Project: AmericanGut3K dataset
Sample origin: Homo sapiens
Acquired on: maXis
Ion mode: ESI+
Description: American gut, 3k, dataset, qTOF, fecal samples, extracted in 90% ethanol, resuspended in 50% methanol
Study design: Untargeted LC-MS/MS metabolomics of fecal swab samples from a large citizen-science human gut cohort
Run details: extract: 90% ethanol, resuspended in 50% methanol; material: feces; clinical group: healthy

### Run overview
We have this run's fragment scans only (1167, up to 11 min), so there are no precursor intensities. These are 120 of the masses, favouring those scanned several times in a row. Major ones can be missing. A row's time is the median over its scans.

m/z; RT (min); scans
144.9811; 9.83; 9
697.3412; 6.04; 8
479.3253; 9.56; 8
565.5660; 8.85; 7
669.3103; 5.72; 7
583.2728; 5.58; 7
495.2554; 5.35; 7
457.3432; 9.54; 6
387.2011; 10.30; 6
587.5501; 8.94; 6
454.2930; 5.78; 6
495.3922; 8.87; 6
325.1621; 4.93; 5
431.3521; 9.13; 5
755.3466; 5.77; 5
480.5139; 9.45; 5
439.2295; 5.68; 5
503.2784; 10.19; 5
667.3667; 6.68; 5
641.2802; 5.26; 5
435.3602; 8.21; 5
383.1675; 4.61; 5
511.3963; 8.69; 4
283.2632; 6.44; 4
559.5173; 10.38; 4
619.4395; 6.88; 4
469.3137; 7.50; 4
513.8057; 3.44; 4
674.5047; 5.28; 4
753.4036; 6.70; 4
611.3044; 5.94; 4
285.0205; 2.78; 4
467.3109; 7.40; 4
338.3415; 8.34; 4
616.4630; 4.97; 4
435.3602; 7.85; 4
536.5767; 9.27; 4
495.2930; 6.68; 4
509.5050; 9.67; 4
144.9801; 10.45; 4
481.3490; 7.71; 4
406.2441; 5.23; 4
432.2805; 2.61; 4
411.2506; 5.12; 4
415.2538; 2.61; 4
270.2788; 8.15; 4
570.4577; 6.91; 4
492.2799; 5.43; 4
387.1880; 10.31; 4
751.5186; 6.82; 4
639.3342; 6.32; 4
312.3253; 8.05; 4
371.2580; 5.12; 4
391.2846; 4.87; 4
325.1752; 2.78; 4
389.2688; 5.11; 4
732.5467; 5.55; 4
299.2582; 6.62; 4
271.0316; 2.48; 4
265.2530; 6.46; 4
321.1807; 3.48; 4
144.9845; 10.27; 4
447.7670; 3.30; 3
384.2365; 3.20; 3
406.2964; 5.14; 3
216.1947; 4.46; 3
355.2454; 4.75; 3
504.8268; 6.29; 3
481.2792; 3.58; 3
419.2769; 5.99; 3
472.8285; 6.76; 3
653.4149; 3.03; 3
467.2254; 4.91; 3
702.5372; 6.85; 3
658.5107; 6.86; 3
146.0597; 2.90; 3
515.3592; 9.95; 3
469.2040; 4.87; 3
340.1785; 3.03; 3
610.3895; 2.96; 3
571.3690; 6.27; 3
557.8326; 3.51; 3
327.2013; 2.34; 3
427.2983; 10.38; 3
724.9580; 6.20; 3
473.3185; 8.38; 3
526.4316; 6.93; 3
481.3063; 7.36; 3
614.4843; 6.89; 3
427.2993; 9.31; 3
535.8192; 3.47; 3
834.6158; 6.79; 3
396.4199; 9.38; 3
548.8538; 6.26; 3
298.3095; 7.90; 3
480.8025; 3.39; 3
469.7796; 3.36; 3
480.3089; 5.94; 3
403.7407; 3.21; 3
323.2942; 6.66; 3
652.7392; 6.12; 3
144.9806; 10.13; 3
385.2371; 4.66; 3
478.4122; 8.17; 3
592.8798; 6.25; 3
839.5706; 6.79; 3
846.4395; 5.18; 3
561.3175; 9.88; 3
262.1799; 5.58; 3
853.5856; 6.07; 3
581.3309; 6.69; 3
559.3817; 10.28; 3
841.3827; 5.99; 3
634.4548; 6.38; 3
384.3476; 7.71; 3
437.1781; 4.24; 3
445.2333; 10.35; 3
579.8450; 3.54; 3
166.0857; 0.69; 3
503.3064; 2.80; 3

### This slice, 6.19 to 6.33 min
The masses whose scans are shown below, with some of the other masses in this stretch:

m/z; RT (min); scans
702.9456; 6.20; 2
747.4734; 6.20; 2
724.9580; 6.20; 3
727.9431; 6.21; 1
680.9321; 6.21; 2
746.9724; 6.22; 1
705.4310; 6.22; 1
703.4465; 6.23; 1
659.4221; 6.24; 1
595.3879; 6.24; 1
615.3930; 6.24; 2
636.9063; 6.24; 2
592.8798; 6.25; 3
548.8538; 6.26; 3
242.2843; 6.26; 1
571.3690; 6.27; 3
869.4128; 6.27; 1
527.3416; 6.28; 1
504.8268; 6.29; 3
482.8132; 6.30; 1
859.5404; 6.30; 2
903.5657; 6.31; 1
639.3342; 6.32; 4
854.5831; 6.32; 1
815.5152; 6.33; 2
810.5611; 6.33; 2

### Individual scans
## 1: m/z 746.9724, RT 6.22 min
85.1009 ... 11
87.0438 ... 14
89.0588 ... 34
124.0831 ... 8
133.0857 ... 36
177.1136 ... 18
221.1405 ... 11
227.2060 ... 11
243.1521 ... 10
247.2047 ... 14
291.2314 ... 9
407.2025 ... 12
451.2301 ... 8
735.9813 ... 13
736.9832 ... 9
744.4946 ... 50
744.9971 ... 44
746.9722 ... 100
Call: Fragments with one fitting formula: 89.0588 C4H9O2+, 87.0438 C4H7O2+, 85.1009 C6H13+. Possible markers: 89.0588 (polyethylene glycol unit).

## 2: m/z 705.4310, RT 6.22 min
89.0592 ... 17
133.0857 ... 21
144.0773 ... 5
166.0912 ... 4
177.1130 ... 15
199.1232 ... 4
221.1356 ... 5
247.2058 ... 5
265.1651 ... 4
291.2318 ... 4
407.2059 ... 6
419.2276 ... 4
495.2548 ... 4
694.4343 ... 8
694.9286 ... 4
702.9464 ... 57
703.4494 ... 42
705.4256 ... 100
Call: Fragments with one fitting formula: 89.0592 C4H9O2+. Possible markers: 89.0592 (polyethylene glycol unit).

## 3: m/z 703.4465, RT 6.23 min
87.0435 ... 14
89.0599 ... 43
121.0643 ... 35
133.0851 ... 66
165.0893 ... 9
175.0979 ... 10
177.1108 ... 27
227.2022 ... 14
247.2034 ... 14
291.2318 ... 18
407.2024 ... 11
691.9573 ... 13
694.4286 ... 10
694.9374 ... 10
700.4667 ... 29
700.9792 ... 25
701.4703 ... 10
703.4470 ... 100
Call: Fragments with one fitting formula: 89.0599 C4H9O2+, 87.0435 C4H7O2+. Possible markers: 89.0599 (polyethylene glycol unit).

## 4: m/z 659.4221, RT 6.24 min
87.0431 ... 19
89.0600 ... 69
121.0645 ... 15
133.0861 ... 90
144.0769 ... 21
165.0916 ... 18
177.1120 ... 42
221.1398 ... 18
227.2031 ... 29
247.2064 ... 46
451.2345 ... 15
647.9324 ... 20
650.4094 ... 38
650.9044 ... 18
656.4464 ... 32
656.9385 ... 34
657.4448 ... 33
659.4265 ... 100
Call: Fragments with one fitting formula: 165.0916 C10H13O2+, 133.0861 C6H13O3+, 89.0600 C4H9O2+, 87.0431 C4H7O2+. Possible markers: 133.0861 (polyethylene glycol unit), 89.0600 (polyethylene glycol unit).

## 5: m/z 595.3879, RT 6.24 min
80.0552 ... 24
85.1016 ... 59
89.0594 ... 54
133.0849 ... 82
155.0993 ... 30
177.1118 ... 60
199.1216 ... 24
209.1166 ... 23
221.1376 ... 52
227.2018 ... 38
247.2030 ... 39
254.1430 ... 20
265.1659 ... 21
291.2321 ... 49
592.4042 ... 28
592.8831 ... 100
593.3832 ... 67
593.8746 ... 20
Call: Fragments with one fitting formula: 89.0594 C4H9O2+, 85.1016 C6H13+. Possible markers: 89.0594 (polyethylene glycol unit).

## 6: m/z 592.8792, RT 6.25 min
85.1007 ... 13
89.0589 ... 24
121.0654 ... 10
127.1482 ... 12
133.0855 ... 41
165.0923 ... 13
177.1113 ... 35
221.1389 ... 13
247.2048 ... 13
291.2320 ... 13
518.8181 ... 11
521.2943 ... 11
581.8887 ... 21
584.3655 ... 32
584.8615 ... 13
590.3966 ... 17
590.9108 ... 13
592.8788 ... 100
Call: Fragments with one fitting formula: 127.1482 C9H19+, 121.0654 C8H9O+, 89.0589 C4H9O2+, 85.1007 C6H13+. Possible markers: 89.0589 (polyethylene glycol unit).

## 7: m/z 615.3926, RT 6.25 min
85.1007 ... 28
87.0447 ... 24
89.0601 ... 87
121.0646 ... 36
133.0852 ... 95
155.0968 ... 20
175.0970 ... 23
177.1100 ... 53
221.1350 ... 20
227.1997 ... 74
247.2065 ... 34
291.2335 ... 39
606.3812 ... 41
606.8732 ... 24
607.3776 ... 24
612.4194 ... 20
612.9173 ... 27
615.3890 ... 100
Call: Ion formula probably C29H59O13+. A better scan would help confirm this.

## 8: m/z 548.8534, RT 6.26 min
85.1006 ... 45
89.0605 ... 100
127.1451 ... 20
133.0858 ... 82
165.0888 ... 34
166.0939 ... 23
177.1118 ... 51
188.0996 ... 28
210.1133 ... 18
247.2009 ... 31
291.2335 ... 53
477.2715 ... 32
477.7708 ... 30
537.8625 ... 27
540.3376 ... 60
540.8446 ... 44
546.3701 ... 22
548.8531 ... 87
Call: Fragments with one fitting formula: 89.0605 C4H9O2+, 85.1006 C6H13+. Possible markers: 89.0605 (polyethylene glycol unit).

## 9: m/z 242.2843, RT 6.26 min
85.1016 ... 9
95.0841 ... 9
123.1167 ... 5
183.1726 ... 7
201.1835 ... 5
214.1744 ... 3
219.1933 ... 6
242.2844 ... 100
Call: Ion formula C16H36N+; adduct and structure open.

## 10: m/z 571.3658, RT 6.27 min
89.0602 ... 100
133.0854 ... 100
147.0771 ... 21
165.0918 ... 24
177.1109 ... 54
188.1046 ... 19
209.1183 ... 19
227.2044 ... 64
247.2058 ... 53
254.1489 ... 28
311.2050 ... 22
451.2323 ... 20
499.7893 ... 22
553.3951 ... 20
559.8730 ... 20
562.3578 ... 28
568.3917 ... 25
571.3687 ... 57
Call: Ion formula probably C27H55O12+. A better scan would help confirm this.
Annotated peaks: 571.3687 precursor; 311.2050 C14H31O7+; 247.2058 C17H27O+; 177.1109 C8H17O4+; 133.0854 C6H13O3+; 89.0602 C4H9O2+

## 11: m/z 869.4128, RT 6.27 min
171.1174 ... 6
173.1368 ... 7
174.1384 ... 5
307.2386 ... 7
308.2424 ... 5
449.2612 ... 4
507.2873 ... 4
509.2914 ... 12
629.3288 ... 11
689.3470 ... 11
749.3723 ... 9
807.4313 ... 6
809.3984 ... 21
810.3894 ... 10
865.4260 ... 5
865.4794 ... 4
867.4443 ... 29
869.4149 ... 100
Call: Ion formula probably C41H66NaO18+.

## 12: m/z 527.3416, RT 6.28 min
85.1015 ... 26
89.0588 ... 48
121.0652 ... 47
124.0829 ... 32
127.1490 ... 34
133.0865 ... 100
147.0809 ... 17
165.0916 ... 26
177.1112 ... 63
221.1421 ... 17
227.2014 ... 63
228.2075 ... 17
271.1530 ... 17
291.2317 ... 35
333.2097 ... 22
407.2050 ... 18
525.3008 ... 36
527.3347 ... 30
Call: Ion formula probably C25H51O11+. A better scan would help confirm this.
Annotated peaks: 271.1530 C14H23O5+; 227.2014 C14H27O2+; 177.1112 C8H17O4+; 165.0916 C10H13O2+; 147.0809 C10H11O+; 133.0865 C6H13O3+; 121.0652 C8H9O+; 89.0588 C4H9O2+; 85.1015 C6H13+

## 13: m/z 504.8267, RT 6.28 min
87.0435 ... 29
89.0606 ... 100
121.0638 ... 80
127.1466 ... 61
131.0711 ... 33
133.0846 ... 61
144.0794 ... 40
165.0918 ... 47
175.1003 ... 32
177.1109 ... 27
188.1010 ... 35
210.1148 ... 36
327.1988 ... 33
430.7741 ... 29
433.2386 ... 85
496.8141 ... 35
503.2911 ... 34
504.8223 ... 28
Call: Fragments with one fitting formula: 87.0435 C4H7O2+.

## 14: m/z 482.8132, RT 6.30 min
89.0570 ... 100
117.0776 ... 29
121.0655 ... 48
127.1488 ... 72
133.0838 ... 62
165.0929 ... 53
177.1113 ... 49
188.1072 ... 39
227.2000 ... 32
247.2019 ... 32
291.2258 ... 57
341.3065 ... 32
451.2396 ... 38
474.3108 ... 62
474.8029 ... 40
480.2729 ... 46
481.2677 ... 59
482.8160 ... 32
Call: Fragments with one fitting formula: 127.1488 C9H19+, 121.0655 C8H9O+.

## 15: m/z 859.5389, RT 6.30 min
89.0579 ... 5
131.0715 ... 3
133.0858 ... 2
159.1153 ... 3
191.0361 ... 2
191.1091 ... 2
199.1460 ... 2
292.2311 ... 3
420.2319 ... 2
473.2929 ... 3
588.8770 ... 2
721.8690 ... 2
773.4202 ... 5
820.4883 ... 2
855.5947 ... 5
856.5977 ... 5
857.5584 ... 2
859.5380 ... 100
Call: Ion formula probably C43H80NaO15+. A better scan would help confirm this.

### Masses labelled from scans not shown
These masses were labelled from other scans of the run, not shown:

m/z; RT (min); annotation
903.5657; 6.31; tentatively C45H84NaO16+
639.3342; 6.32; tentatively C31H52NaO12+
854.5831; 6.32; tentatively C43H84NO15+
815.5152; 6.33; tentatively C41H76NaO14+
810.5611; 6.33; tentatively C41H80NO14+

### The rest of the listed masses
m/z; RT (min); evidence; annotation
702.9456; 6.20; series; likely an ethoxylated polymer, one of a series 44.026 Da apart in neutral mass
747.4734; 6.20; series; likely an ethoxylated polymer, one of a series 44.026 Da apart in neutral mass
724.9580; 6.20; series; likely an ethoxylated polymer, one of a series 44.026 Da apart in neutral mass
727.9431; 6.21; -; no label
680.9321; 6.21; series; likely an ethoxylated polymer, one of a series 44.026 Da apart in neutral mass
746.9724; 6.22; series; likely an ethoxylated polymer, one of a series 44.026 Da apart in neutral mass
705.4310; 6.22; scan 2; no label
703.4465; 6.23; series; likely an ethoxylated polymer, one of a series 44.026 Da apart in neutral mass
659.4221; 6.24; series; likely an ethoxylated polymer, one of a series 44.026 Da apart in neutral mass
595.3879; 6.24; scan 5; no label
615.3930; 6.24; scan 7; tentatively C29H59O13+, in a PEG-type series, so probably a contaminant
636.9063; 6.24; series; likely an ethoxylated polymer, one of a series 44.026 Da apart in neutral mass
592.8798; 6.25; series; likely an ethoxylated polymer, one of a series 44.026 Da apart in neutral mass
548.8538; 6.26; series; likely an ethoxylated polymer, one of a series 44.026 Da apart in neutral mass
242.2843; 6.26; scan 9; probably C16H36N+
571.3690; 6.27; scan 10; tentatively C27H55O12+, in a PEG-type series, so probably a contaminant
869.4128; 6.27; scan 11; tentatively C41H66NaO18+
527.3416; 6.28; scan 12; tentatively C25H51O11+, in a PEG-type series, so probably a contaminant
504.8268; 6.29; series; likely an ethoxylated polymer, one of a series 44.026 Da apart in neutral mass
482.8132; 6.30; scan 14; no label
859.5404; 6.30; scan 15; tentatively C43H80NaO15+